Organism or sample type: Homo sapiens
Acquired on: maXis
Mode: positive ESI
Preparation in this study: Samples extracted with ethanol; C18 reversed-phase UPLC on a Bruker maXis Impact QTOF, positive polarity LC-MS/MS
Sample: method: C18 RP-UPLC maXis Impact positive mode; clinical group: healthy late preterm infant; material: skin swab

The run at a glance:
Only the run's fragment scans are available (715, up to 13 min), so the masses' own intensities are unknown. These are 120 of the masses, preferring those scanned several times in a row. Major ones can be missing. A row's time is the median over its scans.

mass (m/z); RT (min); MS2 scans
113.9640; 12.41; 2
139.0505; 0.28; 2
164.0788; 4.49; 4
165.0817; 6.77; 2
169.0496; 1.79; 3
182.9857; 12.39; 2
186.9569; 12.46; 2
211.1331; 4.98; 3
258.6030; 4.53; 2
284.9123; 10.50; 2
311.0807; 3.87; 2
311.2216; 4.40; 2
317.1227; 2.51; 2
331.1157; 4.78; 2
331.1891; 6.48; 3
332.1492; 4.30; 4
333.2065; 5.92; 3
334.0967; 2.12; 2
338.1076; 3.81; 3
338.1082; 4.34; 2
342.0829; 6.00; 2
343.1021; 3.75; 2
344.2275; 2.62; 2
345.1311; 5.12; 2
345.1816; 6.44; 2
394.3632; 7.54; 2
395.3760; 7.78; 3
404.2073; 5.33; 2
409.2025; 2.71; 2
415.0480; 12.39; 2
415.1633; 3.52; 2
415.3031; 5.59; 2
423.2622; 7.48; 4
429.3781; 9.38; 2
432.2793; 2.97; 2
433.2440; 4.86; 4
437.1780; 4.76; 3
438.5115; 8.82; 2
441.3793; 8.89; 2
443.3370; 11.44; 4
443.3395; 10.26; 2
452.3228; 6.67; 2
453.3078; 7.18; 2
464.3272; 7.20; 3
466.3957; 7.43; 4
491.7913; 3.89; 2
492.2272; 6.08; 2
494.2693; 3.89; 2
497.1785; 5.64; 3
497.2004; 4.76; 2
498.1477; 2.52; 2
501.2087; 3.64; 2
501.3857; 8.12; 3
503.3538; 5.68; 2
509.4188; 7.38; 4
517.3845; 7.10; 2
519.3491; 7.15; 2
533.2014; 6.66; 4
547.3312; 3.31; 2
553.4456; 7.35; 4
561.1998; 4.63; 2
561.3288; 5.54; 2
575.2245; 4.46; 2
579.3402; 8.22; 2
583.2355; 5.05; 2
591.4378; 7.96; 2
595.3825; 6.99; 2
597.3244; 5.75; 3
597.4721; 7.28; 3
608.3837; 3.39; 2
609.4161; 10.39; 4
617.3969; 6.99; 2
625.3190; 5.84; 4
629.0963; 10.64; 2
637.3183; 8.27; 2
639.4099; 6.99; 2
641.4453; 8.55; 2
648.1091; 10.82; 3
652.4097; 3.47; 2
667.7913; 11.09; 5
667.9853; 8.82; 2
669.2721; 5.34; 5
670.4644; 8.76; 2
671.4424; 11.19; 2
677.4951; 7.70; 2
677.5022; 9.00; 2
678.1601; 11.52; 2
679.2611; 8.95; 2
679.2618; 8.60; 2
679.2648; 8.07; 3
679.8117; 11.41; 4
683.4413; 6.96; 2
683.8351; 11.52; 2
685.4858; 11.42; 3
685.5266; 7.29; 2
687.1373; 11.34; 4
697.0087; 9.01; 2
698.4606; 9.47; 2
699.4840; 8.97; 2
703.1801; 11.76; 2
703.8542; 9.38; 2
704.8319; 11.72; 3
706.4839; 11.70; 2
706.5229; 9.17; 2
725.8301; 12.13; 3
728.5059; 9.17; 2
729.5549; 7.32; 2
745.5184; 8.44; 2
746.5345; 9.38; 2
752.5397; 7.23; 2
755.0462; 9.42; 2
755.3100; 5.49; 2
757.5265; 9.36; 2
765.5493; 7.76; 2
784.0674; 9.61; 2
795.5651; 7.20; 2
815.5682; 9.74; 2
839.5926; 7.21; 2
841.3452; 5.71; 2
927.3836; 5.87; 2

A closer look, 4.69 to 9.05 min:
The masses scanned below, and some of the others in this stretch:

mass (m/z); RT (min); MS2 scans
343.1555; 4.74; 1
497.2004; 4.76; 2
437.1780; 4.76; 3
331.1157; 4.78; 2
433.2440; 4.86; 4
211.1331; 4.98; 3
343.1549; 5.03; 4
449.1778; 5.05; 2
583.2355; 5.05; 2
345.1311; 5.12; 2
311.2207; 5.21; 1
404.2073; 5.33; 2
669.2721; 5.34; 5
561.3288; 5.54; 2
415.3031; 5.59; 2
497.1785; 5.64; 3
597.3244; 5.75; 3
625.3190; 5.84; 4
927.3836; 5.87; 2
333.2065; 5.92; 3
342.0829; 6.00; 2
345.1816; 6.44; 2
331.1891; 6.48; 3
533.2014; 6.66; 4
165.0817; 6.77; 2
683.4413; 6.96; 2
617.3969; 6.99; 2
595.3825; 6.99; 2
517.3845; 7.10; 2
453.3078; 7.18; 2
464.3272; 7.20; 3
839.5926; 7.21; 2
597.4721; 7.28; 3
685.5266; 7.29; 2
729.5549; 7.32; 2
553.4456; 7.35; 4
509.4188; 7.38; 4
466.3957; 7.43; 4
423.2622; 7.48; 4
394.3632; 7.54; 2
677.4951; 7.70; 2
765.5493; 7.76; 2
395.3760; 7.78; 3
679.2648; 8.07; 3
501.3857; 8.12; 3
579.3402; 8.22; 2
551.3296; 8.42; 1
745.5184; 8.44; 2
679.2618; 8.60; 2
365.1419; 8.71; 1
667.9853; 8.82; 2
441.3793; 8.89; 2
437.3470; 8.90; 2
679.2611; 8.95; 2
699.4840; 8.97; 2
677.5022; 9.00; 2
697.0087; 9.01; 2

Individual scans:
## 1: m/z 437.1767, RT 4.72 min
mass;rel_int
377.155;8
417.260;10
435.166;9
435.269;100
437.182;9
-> Ion formula probably C20H30NaO9+. This scan alone may not settle the call. Much of the strong signal is not assigned to this ion.

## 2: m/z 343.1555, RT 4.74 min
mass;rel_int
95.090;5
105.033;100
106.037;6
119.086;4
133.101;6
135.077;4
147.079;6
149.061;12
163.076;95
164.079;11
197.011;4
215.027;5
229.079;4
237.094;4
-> [M+H]+ of C20H22O5; best candidate, uncertain: Di(propylene glycol) dibenzoate, CC(COCC(C)OC(=O)c1ccccc1)OC(=O)c1ccccc1.
Candidates for C20H22O5 [M+H]+, with the chance of each:
  Di(propylene glycol) dibenzoate, CC(COCC(C)OC(=O)c1ccccc1)OC(=O)c1ccccc1 0.59
  2-(2-benzoyloxypropoxy)propyl benzoate, CC(COC(=O)c1ccccc1)OCC(C)OC(=O)c1ccccc1 0.11
  3-(3-benzoyloxypropoxy)propyl benzoate, O=C(OCCCOCCCOC(=O)c1ccccc1)c1ccccc1 0.10
  2-(1-benzoyloxypropan-2-yloxy)propyl benzoate, CC(COC(=O)c1ccccc1)OC(C)COC(=O)c1ccccc1 0.09
  not listed 0.11
Peak assignments:
  105.033 = C7H5O+
  119.086 = C9H11+
  133.101 = C10H13+
  147.079 = C10H11O+
  149.061 = C9H9O2+
  163.076 = C10H11O2+
  237.094 = C16H13O2+

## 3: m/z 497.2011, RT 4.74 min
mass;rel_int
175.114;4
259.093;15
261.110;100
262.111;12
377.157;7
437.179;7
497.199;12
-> Likely formula C22H34O11 ([M+Na]+, ion C22H34NaO11+). This scan alone may not settle the call.
Peak assignments:
  175.114 = C12H15O+
  259.093 = C13H16NaO4+
  437.179 = C20H30NaO9+ (loss of C2H4O2)
  497.199 = precursor

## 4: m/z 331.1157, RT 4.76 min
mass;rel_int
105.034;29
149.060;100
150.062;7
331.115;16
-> Likely formula C16H20O6 ([M+Na]+, ion C16H20NaO6+).
Candidates for C16H20O6 [M+Na]+, with the chance of each:
  2-[2-(2-prop-2-enoyloxyethoxy)ethoxy]ethyl benzoate, C=CC(=O)OCCOCCOCCOC(=O)c1ccccc1 0.09
  CCOC(=O)CC1(C2(c3ccccc3)OCCO2)OCCO1 0.08
  not listed 0.83
Peak assignments:
  105.034 = C7H5O+
  149.060 = C9H9O2+
  331.115 = precursor

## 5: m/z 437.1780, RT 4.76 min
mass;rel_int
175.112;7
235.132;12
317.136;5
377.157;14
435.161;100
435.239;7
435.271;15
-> Likely formula C20H30O9 ([M+Na]+, ion C20H30NaO9+).

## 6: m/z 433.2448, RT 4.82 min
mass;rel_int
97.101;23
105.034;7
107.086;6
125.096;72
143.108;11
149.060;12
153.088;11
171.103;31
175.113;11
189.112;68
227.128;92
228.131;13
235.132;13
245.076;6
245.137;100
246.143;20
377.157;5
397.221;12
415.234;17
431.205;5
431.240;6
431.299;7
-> Reads as magnesium adduct ion (MgC18H39N3O5S+).

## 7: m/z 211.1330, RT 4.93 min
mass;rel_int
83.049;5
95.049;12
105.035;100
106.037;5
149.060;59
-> Likely formula C12H18O3 ([M+H]+, ion C12H19O3+).
Peak assignments:
  83.049 = C5H7O+
  95.049 = C6H7O+
  105.035 = C7H5O+
  149.060 = C9H9O2+

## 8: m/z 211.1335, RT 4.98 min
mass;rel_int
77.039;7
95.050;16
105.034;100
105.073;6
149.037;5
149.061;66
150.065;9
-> Likely formula C12H18O3 ([M+H]+, ion C12H19O3+). This scan alone may not settle the call.
Peak assignments:
  77.039 = C6H5+
  95.050 = C6H7O+
  105.034 = C7H5O+
  149.061 = C9H9O2+

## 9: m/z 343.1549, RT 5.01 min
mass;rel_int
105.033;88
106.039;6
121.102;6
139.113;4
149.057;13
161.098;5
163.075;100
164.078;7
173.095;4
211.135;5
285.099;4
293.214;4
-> [M+H]+ of C20H22O5; best candidate, uncertain: Di(propylene glycol) dibenzoate, CC(COCC(C)OC(=O)c1ccccc1)OC(=O)c1ccccc1.
Candidates for C20H22O5 [M+H]+, with the chance of each:
  Di(propylene glycol) dibenzoate, CC(COCC(C)OC(=O)c1ccccc1)OC(=O)c1ccccc1 0.60
  2-(2-benzoyloxypropoxy)propyl benzoate, CC(COC(=O)c1ccccc1)OCC(C)OC(=O)c1ccccc1 0.11
  3-(3-benzoyloxypropoxy)propyl benzoate, O=C(OCCCOCCCOC(=O)c1ccccc1)c1ccccc1 0.10
  2-(1-benzoyloxypropan-2-yloxy)propyl benzoate, CC(COC(=O)c1ccccc1)OC(C)COC(=O)c1ccccc1 0.09
  not listed 0.10
Peak assignments:
  105.033 = C7H5O+
  121.102 = C9H13+
  139.113 = C9H15O+
  161.098 = C11H13O+
  163.075 = C10H11O2+
  173.095 = C12H13O+
  211.135 = C12H19O3+

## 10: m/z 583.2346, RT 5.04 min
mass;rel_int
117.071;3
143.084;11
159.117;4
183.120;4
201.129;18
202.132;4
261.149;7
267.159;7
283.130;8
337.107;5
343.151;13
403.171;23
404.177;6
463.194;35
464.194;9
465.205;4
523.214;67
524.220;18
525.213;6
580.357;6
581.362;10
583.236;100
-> Ion formula probably C26H40NaO13+.
Peak assignments:
  117.071 = C9H9+
  159.117 = C12H15+
  201.129 = C14H17O+
  337.107 = C11H22NaO10+
  343.151 = C18H24NaO5+
  403.171 = C20H28NaO7+
  465.205 = C22H34NaO9+
  523.214 = C24H36NaO11+ (loss of C2H4O2)
  583.236 = precursor

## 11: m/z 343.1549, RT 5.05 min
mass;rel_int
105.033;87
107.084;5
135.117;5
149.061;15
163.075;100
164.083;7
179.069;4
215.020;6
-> [M+H]+ of C20H22O5; best candidate, uncertain: Di(propylene glycol) dibenzoate, CC(COCC(C)OC(=O)c1ccccc1)OC(=O)c1ccccc1.
Candidates for C20H22O5 [M+H]+, with the chance of each:
  Di(propylene glycol) dibenzoate, CC(COCC(C)OC(=O)c1ccccc1)OC(=O)c1ccccc1 0.60
  2-(2-benzoyloxypropoxy)propyl benzoate, CC(COC(=O)c1ccccc1)OCC(C)OC(=O)c1ccccc1 0.11
  3-(3-benzoyloxypropoxy)propyl benzoate, O=C(OCCCOCCCOC(=O)c1ccccc1)c1ccccc1 0.10
  2-(1-benzoyloxypropan-2-yloxy)propyl benzoate, CC(COC(=O)c1ccccc1)OC(C)COC(=O)c1ccccc1 0.09
  not listed 0.10
Peak assignments:
  105.033 = C7H5O+
  135.117 = C10H15+
  149.061 = C9H9O2+
  163.075 = C10H11O2+
  179.069 = C10H11O3+

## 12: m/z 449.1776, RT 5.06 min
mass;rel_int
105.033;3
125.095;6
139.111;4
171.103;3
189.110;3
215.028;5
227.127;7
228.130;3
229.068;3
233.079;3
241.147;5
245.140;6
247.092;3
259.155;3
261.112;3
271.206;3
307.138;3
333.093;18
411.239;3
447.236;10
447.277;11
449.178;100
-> Ion formula probably C21H30NaO9+. This scan alone may not settle the call.
Peak assignments:
  105.033 = C7H5O+
  171.103 = C9H15O3+
  229.068 = C8H14NaO6+
  245.140 = C12H21O5+
  247.092 = C12H16NaO4+
  259.155 = C13H23O5+
  333.093 = C15H18NaO7+
  449.178 = precursor

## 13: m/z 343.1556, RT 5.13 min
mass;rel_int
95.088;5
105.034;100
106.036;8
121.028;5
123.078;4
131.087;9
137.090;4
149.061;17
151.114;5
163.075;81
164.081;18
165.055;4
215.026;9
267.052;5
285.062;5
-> [M+H]+ of C20H22O5; best candidate, uncertain: Di(propylene glycol) dibenzoate, CC(COCC(C)OC(=O)c1ccccc1)OC(=O)c1ccccc1. Likely class: Benzene and substituted derivatives.
Candidates for C20H22O5 [M+H]+, with the chance of each:
  Di(propylene glycol) dibenzoate, CC(COCC(C)OC(=O)c1ccccc1)OC(=O)c1ccccc1 0.58
  2-(2-benzoyloxypropoxy)propyl benzoate, CC(COC(=O)c1ccccc1)OCC(C)OC(=O)c1ccccc1 0.11
  3-(3-benzoyloxypropoxy)propyl benzoate, O=C(OCCCOCCCOC(=O)c1ccccc1)c1ccccc1 0.10
  2-(1-benzoyloxypropan-2-yloxy)propyl benzoate, CC(COC(=O)c1ccccc1)OC(C)COC(=O)c1ccccc1 0.09
  not listed 0.12
Peak assignments:
  105.034 = C7H5O+
  121.028 = C7H5O2+
  131.087 = C10H11+
  149.061 = C9H9O2+
  163.075 = C10H11O2+
  165.055 = C9H9O3+

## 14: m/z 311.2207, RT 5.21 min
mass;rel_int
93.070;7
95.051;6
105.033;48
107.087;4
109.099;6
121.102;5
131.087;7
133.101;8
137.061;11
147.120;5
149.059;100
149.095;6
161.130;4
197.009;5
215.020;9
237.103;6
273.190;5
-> Likely formula C18H30O4 ([M+H]+, ion C18H31O4+).
Peak assignments:
  93.070 = C7H9+
  95.051 = C6H7O+
  105.033 = C7H5O+
  107.087 = C8H11+
  121.102 = C9H13+
  131.087 = C10H11+
  133.101 = C10H13+
  137.061 = C8H9O2+
  149.059 = C9H9O2+
  149.095 = C10H13O+

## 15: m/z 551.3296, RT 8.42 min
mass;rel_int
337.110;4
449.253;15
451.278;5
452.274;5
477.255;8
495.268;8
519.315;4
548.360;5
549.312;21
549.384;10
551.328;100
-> Likely formula C33H43FN2O4 ([M+H]+, ion C33H44FN2O4+). This scan alone may not settle the call.
Candidates for C33H43FN2O4 [M+H]+, with the chance of each:
  Cc1nc2c(cc(C3CCC(C)(C)CC3)n2C)c(-c2cc(F)c3c(c2C)CCCO3)c1C(OC(C)(C)C)C(=O)O 0.27
  not listed 0.73
Peak assignments:
  449.253 = C29H34FO3+
  452.274 = C32H35FN+
  477.255 = C29H34FN2O3+ (loss of C4H10O)
  495.268 = C29H36FN2O4+ (loss of C4H8)
  551.328 = precursor

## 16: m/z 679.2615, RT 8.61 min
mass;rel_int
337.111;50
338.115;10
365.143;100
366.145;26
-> Formula candidates: C33H43O15+ 0.31. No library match.

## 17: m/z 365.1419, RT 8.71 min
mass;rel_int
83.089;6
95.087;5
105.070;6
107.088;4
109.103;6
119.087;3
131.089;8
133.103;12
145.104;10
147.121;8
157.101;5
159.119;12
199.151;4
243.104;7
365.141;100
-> Ion formula probably C22H21O5+.
Peak assignments:
  95.087 = C7H11+
  105.070 = C8H9+
  119.087 = C9H11+
  133.103 = C10H13+
  157.101 = C12H13+
  159.119 = C12H15+
  243.104 = C15H15O3+
  365.141 = precursor

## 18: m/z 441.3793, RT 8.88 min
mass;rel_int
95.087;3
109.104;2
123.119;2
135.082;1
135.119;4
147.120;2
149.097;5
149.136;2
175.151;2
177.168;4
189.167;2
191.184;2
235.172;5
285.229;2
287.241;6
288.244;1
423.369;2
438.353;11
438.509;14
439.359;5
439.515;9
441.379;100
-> Mass differences fit H2O to 423.369. Low-mass fragments fit 123.119 C9H15+, 95.087 C7H11+. No confident formula. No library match.

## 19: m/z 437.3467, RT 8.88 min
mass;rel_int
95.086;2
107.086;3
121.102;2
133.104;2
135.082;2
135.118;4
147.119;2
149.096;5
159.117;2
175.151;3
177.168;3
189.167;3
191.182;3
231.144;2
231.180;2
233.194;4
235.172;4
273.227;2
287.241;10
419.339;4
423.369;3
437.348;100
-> The ion is C30H45O2+. This scan alone may not settle the call.

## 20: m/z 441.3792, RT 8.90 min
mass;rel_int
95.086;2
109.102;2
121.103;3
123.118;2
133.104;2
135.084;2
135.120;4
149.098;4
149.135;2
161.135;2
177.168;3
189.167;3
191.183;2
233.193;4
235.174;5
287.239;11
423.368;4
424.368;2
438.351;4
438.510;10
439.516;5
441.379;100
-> Mass differences fit H2O to 423.368. Low-mass fragments fit 123.118 C9H15+, 121.103 C9H13+, 109.102 C8H13+. No confident formula. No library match.

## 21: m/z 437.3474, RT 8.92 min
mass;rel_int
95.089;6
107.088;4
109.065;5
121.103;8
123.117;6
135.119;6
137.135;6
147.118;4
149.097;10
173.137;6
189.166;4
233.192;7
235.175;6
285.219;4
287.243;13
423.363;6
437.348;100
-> The ion is C30H45O2+. This scan alone may not settle the call.
Candidates for C30H44O2 [M+H]+, with the chance of each:
  CC1CCC2(C)CCC3(C)C(=CC(=O)C4C5(C)C=CC(=O)C(C)(C)C5CCC43C)C2C1C (in silico) 0.07
  CC1(C)CCC2(C)CCC3(C)C(=CC(=O)C4C5(C)C=CC(=O)C(C)(C)C5CCC43C)C2C1 (in silico) 0.07
  not listed 0.86
Peak assignments:
  107.088 = C8H11+
  109.065 = C7H9O+
  121.103 = C9H13+
  123.117 = C9H15+
  147.118 = C11H15+
  149.097 = C10H13O+
  189.166 = C14H21+
  233.192 = C16H25O+
  285.219 = C20H29O+

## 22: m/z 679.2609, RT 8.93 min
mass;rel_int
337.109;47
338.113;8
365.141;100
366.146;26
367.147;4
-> Formula candidates: C33H43O15+ 0.49. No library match.

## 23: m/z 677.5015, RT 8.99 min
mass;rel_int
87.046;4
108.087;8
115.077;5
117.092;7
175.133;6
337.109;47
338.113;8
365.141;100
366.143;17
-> Ion formula probably C37H70N2NaO7+. This scan alone may not settle the call.

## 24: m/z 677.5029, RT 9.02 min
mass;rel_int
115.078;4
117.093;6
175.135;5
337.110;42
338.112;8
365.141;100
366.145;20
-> Ion formula probably C37H70N2NaO7+. This scan alone may not settle the call.

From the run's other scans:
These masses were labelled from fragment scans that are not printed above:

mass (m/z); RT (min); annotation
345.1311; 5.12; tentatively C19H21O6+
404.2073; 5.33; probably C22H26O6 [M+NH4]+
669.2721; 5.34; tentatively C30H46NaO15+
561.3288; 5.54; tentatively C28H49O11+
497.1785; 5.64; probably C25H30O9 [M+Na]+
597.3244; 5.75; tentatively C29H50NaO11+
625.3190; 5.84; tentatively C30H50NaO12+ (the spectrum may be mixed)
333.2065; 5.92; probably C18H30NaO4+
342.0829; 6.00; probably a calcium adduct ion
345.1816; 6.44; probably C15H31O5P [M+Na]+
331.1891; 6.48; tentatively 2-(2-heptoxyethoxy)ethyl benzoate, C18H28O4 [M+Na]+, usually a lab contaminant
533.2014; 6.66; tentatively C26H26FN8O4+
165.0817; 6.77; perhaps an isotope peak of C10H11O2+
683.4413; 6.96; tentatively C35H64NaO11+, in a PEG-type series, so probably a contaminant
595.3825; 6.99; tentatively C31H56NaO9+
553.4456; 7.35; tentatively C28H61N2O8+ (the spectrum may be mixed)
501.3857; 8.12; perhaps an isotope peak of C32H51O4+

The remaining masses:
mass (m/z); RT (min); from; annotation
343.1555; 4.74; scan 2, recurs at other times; tentatively Di(propylene glycol) dibenzoate, C20H22O5 [M+H]+, usually a lab contaminant (perhaps background, or a peak's tail)
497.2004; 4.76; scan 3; probably C22H34O11 [M+Na]+
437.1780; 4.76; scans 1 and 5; probably C20H30O9 [M+Na]+
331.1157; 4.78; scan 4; probably C16H20O6 [M+Na]+
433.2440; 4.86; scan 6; probably a magnesium adduct ion
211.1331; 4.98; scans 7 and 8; probably C12H18O3 [M+H]+
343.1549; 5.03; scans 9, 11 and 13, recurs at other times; tentatively Di(propylene glycol) dibenzoate, C20H22O5 [M+H]+, usually a lab contaminant (perhaps background, or a peak's tail)
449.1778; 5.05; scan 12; tentatively C21H30NaO9+
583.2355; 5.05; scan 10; tentatively C26H40NaO13+
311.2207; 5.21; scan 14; probably C18H30O4 [M+H]+
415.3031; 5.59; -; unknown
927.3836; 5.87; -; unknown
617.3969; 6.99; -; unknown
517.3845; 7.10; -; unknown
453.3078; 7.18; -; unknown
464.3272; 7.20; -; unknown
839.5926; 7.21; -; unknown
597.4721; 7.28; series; likely a PEG-type polymer or detergent, in a series with steps of C2H4O
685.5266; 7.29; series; likely a PEG-type polymer or detergent, in a series with steps of C2H4O
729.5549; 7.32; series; likely a PEG-type polymer or detergent, in a series with steps of C2H4O
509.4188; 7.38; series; likely a PEG-type polymer or detergent, in a series with steps of C2H4O
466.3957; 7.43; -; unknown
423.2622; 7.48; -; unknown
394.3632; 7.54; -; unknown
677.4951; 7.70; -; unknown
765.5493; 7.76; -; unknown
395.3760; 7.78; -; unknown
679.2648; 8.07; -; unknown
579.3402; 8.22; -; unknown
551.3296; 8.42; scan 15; probably C33H43FN2O4 [M+H]+
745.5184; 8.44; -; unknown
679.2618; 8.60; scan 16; unknown
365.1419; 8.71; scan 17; tentatively C22H21O5+
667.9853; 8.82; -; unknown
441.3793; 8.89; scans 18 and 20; unknown
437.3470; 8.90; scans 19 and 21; probably C30H45O2+
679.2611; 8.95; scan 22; unknown
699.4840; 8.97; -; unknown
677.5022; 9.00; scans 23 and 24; tentatively C37H70N2NaO7+
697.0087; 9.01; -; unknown